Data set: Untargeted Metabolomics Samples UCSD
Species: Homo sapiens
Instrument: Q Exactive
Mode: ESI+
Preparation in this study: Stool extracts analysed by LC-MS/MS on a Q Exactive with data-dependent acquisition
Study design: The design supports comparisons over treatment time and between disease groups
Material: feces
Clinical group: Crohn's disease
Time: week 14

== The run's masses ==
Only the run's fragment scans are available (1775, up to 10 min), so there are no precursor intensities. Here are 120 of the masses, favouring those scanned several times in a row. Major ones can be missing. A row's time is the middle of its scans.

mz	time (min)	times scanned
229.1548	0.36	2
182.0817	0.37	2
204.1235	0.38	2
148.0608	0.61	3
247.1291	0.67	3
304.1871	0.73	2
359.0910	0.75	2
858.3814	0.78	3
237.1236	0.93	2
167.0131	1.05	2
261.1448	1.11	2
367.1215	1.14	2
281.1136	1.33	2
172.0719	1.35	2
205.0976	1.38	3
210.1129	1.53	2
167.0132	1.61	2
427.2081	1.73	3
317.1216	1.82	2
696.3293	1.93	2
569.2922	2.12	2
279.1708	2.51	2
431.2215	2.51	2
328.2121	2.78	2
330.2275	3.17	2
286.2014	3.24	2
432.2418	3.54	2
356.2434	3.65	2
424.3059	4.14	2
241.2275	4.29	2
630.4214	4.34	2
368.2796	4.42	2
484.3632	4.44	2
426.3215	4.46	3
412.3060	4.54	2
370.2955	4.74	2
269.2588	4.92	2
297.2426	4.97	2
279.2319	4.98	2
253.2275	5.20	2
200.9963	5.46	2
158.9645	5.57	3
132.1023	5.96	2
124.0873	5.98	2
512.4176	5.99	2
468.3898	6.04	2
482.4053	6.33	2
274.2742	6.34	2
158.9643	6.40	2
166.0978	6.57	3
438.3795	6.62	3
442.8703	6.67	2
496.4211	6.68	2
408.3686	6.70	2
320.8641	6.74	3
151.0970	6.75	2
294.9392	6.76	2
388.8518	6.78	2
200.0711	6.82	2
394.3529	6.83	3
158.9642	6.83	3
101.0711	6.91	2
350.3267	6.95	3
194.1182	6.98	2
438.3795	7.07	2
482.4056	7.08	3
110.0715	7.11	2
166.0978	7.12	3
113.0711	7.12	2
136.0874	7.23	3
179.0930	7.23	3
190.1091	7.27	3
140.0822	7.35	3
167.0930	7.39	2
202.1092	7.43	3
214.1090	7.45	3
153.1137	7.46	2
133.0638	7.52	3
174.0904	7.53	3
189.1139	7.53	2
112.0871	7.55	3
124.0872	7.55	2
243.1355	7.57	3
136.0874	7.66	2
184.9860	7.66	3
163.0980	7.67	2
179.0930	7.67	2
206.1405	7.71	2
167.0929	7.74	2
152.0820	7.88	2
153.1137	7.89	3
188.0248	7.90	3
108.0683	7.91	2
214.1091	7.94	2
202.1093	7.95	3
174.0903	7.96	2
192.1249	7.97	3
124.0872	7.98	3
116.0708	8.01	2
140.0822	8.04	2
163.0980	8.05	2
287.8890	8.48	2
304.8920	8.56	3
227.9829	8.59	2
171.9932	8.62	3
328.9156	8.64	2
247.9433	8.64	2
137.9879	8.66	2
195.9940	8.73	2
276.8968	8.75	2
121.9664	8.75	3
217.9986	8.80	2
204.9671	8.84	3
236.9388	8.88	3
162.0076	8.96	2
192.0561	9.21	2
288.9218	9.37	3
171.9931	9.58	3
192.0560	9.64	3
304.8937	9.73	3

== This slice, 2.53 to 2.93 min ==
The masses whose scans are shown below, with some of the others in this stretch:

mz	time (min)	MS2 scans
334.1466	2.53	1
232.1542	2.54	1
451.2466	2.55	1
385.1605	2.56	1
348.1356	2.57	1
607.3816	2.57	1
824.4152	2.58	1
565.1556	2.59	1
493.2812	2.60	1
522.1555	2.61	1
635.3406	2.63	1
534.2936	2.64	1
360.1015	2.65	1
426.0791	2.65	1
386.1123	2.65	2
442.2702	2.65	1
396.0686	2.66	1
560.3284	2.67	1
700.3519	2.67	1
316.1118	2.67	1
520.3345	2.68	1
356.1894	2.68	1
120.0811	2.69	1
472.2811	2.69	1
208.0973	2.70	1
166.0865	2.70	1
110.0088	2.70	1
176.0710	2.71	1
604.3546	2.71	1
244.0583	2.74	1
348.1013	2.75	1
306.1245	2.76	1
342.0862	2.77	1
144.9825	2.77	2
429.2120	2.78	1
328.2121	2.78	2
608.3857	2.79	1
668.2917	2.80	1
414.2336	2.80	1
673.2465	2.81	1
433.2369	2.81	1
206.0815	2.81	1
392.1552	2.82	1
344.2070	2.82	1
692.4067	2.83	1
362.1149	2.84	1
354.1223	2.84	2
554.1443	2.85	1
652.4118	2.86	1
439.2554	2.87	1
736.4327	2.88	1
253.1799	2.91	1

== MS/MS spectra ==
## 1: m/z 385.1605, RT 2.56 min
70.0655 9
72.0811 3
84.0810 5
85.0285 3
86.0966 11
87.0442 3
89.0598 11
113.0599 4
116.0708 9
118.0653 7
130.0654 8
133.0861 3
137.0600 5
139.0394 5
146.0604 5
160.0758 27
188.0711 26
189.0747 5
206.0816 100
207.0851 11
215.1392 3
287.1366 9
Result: Assigned ions: 206.0816 C11H12NO3+, 160.0758 C10H10NO+. Likely formula C17H21NO8 ([M+NH4]+, ion C17H25N2O8+). Estimated probability 0.95. Class: Indoles and derivatives.
Ranked candidates for C17H21NO8 [M+NH4]+: O=C(O)C(Cc1c[nH]c2ccccc12)OC1OC(CO)C(O)C(O)C1O (in silico): 0.12 | not listed: 0.88

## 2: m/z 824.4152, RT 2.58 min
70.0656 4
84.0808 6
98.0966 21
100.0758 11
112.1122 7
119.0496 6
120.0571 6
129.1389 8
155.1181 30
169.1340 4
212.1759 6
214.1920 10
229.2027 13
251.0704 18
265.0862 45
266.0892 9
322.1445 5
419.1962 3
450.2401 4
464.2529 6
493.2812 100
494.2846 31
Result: Fragments with one fitting formula: 155.1181 C8H15N2O+, 129.1389 C7H17N2+, 112.1122 C7H14N+, 100.0758 C5H10NO+, 98.0966 C6H12N+.

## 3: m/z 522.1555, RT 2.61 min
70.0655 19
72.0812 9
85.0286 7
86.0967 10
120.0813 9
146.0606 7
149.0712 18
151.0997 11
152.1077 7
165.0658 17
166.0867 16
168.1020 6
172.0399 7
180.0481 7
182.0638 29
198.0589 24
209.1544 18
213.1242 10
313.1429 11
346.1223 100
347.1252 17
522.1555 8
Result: Fragments with one fitting formula: 166.0867 C9H12NO2+, 120.0813 C8H10N+, 86.0967 C5H12N+, 72.0812 C4H10N+, 70.0655 C4H8N+.

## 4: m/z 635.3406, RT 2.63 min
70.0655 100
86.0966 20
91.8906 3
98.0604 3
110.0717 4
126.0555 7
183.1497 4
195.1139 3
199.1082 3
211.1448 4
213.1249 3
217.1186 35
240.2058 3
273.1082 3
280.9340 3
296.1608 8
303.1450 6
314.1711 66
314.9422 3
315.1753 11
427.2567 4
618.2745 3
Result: Likely formula C30H46N6O9 ([M+H]+, ion C30H47N6O9+). Estimated probability 0.77.
Ranked candidates for C30H46N6O9 [M+H]+: CC(C)CC(NC(=O)C1CCCN1C(=O)C1CCC(=O)N1)C(=O)N1CCCC1C(=O)N1CCCC1C(=O)NC(C(=O)O)C(C)O (in silico): 0.12 | not listed: 0.88

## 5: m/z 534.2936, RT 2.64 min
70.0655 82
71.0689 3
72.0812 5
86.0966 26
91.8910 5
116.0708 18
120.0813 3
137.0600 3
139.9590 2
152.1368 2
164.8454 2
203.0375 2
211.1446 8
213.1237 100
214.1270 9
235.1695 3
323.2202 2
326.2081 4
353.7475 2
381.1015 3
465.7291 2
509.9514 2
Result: Likely formula C26H39N5O7 ([M+H]+, ion C26H40N5O7+). Estimated probability 0.93.

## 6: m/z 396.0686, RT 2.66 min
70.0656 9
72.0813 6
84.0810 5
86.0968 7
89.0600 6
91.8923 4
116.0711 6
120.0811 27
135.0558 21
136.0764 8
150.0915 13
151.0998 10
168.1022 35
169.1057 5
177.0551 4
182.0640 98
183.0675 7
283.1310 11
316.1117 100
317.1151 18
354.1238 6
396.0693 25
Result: Assigned product ions: 316.1117 C16H18N3O2S+, 182.0640 C9H12NOS+, 168.1022 C9H14NO2+, 150.0915 C9H12NO+, 135.0558 C7H7N2O+, 120.0811 C8H10N+. Likely formula C16H17N3O5S2 ([M+H]+, ion C16H18N3O5S2+). Estimated probability 0.94.
Ranked candidates for C16H17N3O5S2 [M+H]+: COc1c(C)cnc(CSc2nc3ccc(OS(=O)(=O)O)cc3[nH]2)c1C (in silico): 0.22 | not listed: 0.78

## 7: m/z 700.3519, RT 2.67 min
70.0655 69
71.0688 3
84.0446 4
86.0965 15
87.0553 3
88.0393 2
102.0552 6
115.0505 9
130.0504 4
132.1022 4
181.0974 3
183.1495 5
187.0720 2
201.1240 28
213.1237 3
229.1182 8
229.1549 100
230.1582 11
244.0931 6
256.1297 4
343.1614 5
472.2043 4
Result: Likely formula C30H49N7O12 ([M+H]+, ion C30H50N7O12+). Estimated probability 0.96.

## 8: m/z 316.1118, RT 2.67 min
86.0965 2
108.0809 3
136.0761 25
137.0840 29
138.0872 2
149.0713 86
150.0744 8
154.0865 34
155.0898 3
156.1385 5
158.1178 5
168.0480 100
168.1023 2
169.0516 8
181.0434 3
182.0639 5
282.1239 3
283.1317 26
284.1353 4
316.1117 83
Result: Neutral losses: H2S (hydrogen sulfide) to 282.1239. C16H17N3O2S, seen as [M+H]+. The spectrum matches Omeprazole 4-desmethylthioether, COc1ccc2[nH]c(SCc3ncc(C)c(O)c3C)nc2c1 (MSI level 2).

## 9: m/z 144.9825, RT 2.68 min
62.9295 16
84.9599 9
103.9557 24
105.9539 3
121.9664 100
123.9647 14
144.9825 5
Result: Likely inorganic or metal-containing ion. Estimated probability 0.80.

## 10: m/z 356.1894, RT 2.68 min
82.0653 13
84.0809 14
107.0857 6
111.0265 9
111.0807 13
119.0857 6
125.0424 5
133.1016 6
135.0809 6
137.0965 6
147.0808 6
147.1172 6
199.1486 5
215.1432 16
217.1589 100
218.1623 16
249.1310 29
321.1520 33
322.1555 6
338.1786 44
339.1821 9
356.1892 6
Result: Peaks explained: 338.1786 C18H28NO3S+, 321.1520 C18H25O3S+, 249.1310 C15H21OS+, 217.1589 C15H21O+, 215.1432 C15H19O+, 84.0809 C5H10N+. Composition C18H30NO4S+; not identified further. Estimated probability 0.93.

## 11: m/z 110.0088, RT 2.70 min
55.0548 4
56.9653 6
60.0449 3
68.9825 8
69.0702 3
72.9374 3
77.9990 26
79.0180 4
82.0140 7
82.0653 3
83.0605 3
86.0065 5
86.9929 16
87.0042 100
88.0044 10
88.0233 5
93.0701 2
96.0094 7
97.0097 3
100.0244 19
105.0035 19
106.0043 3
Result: Probably not a sample metabolite as such: magnesium adduct ion, MgC3H4NO2+. Estimated probability 0.94.

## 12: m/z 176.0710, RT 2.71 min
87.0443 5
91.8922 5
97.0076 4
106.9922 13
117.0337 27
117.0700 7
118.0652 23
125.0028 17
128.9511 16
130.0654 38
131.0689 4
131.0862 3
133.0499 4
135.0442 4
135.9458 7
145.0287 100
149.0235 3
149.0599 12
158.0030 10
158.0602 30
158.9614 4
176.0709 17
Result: Precursor loses H2O to 158.0602, HCN to 149.0599, CH5N to 145.0287, CH2O2 to 130.0654. Likely formula C10H9NO2 ([M+H]+, ion C10H10NO2+). Estimated probability 0.84.

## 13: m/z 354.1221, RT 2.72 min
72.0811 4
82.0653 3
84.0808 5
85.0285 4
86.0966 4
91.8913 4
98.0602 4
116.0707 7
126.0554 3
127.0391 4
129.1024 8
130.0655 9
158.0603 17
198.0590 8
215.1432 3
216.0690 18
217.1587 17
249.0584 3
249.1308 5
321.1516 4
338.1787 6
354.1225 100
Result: Tentative composition C17H18FN3NaO3+. Another ion of the same compound would help confirm this. Estimated probability 0.73.

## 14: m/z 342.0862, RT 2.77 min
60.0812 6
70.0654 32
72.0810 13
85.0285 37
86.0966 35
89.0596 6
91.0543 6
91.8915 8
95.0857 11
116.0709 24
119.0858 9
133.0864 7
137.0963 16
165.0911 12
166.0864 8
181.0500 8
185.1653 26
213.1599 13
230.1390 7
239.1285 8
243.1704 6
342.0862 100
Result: Fragments with one fitting formula: 137.0963 C9H13O+, 116.0709 C5H10NO2+, 86.0966 C5H12N+, 85.0285 C4H5O2+, 70.0654 C4H8N+.

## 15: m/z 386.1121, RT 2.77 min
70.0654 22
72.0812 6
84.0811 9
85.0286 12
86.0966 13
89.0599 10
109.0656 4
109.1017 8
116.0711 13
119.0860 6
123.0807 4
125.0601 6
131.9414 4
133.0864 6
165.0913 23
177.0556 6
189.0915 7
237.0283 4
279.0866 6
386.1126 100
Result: Fragments with one fitting formula: 116.0711 C5H10NO2+, 89.0599 C4H9O2+, 86.0966 C5H12N+, 85.0286 C4H5O2+, 70.0654 C4H8N+.

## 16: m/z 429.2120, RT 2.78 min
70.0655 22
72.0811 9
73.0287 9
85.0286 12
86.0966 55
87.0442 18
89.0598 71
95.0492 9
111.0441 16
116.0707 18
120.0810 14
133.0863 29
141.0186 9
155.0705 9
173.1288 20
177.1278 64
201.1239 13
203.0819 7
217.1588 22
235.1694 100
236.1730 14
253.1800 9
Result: Fragments with one fitting formula: 173.1288 C8H17N2O2+, 133.0863 C6H13O3+, 89.0598 C4H9O2+, 86.0966 C5H12N+, 70.0655 C4H8N+.

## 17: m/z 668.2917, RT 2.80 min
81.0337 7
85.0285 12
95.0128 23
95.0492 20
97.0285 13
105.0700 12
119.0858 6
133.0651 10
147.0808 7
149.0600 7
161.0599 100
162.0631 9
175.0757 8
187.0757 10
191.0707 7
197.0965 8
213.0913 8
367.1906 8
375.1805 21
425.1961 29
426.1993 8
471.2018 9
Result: Likely formula C32H42O14 ([M+NH4]+, ion C32H46NO14+). Estimated probability 0.99.
Ranked candidates for C32H42O14 [M+NH4]+: CC1(C)OC2CC(=O)OCC23C1CC(=O)C1(C)C3CCC(C)(C(OC2OC(CO)C(O)C(O)C2O)c2ccoc2)C12OC2C(=O)O: 0.47 | Ichangin 4-glucoside, CC(C)(O)C1CC(=O)C2(C)C(CCC3(C)C(c4ccoc4)OC(=O)C4OC432)C12COC(=O)CC2OC1OC(CO)C(O)C(O)C1O: 0.08 | CC(C)(OC1OC(CO)C(O)C(O)C1O)C1CC(=O)C2(C)C(CCC3(C)C(c4ccoc4)OC(=O)C4OC432)C12COC(=O)CC2O: 0.03 | not listed: 0.42

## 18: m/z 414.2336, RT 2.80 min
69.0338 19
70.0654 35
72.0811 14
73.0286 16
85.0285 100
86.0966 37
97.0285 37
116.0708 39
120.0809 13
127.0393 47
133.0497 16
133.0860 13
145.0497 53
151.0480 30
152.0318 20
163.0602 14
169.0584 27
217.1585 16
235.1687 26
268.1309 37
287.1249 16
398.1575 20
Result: Fragments: 145.0497 C6H9O4+, 127.0393 C6H7O3+, 97.0285 C5H5O2+, 85.0285 C4H5O2+. Tentative composition C17H36NO10+. Estimated probability 0.53.

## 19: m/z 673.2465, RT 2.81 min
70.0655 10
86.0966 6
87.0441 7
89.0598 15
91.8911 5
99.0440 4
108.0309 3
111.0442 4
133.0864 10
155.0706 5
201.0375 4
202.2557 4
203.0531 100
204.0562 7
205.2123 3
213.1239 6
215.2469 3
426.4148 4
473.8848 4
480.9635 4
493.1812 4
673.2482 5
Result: Appears at about the same time as scan 17, and together they fit one molecule, C32H42O14, as [M+NH4]+ there and [M+Na]+ here. So this ion is probably C32H42NaO14+.

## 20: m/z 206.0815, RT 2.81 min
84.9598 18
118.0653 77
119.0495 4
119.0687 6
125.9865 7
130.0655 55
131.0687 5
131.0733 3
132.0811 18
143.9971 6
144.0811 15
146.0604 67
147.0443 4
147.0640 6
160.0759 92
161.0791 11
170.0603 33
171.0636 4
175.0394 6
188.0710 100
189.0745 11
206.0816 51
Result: [M+H]+ of Indolelactic acid (C11H11NO3); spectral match. O=C(O)C(O)Cc1c[nH]c2ccccc12

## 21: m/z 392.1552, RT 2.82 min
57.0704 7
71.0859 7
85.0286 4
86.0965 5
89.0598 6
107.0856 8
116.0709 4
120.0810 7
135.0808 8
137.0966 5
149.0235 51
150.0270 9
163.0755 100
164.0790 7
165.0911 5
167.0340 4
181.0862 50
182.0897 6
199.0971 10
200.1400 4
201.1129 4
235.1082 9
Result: Likely formula C16H22O10 ([M+NH4]+, ion C16H26NO10+). Estimated probability 0.94.
Ranked candidates for C16H22O10 [M+NH4]+: CC(=CC1C(C(=O)OC2OC(C(=O)O)C(O)C(O)C2O)C1(C)C)C(=O)O: 0.13 | not listed: 0.87

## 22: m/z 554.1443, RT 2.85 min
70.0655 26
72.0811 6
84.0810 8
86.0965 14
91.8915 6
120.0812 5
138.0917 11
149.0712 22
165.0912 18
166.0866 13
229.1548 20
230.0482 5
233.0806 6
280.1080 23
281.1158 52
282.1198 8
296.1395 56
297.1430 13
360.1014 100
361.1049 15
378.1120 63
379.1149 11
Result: Precursor loses C6H8O6 to 378.1120. Assigned ions: 378.1120 C17H20N3O5S+, 360.1014 C17H18N3O4S+, 296.1395 C17H18N3O2+. Likely formula C23H27N3O11S ([M+H]+, ion C23H28N3O11S+). Estimated probability 0.74. Class: Benzimidazoles.

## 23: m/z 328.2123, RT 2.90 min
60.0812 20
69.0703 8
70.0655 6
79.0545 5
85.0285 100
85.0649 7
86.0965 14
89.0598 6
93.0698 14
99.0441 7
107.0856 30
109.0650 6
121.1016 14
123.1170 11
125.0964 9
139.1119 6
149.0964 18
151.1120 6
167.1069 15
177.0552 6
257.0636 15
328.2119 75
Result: Level 3: CAR 10:2;O | C17H29NO5 | [M+H]+. The places of the oxygens and of any double bond are not determined.

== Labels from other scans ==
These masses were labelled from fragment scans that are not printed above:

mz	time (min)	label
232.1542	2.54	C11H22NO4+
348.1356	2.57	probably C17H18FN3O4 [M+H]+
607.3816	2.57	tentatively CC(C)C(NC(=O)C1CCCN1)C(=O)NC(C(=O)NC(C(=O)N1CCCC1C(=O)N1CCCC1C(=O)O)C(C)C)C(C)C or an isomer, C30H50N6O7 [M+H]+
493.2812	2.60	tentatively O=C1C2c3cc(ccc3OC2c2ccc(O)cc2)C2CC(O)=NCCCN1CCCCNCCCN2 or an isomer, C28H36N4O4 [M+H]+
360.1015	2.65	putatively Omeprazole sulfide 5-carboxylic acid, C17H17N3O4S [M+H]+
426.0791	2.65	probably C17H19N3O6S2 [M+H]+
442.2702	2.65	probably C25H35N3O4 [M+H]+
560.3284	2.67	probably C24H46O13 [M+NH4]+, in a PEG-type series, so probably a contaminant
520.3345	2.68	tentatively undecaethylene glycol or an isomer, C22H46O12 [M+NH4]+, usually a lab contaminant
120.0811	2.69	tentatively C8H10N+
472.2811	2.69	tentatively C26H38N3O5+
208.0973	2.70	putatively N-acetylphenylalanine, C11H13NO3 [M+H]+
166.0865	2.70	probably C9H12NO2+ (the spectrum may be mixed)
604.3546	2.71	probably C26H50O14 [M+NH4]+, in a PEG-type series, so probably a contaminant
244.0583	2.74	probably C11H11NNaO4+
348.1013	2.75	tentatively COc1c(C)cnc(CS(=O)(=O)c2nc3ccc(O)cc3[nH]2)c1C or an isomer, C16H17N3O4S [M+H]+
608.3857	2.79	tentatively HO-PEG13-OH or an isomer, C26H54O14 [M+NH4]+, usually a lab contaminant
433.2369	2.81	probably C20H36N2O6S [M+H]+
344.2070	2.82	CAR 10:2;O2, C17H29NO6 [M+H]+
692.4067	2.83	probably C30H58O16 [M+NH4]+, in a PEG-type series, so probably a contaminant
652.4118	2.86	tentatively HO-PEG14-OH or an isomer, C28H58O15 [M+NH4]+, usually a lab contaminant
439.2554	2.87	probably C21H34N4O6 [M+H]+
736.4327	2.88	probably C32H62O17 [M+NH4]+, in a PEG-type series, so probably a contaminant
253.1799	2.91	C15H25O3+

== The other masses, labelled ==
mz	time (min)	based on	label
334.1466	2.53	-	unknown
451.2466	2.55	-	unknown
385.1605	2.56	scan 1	probably C17H21NO8 [M+NH4]+
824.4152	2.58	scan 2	unknown
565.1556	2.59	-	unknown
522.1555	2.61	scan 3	unknown
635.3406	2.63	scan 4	probably C30H46N6O9 [M+H]+
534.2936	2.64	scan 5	probably C26H39N5O7 [M+H]+
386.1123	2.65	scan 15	unknown
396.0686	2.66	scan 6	probably C16H17N3O5S2 [M+H]+
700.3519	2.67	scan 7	probably C30H49N7O12 [M+H]+
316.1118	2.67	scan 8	putatively Omeprazole 4-desmethylthioether, C16H17N3O2S [M+H]+
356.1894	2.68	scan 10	C18H30NO4S+
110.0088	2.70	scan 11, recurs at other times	probably a magnesium adduct ion (perhaps background, or a peak's tail)
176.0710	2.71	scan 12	probably C10H9NO2 [M+H]+
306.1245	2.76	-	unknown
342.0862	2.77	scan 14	unknown
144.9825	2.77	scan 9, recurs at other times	probably an inorganic or metal-containing ion (perhaps background, or a peak's tail)
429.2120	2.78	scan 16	unknown
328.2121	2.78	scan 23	CAR 10:2;O, C17H29NO5 [M+H]+
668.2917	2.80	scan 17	probably C32H42O14 [M+NH4]+
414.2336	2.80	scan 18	tentatively C17H36NO10+
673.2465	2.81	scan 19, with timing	probably [M+Na]+ of the molecule that gives 668.2917 (C32H42O14)
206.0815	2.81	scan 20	putatively Indolelactic acid, C11H11NO3 [M+H]+
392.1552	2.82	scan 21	probably C16H22O10 [M+NH4]+
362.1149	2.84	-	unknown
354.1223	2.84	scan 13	tentatively C17H18FN3NaO3+
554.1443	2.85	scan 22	probably C23H27N3O11S [M+H]+

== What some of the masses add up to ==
- At 2.80 min, 2 masses probably come from one molecule, C32H42O14: 668.2917 [M+NH4]+ and 673.2465 [M+Na]+.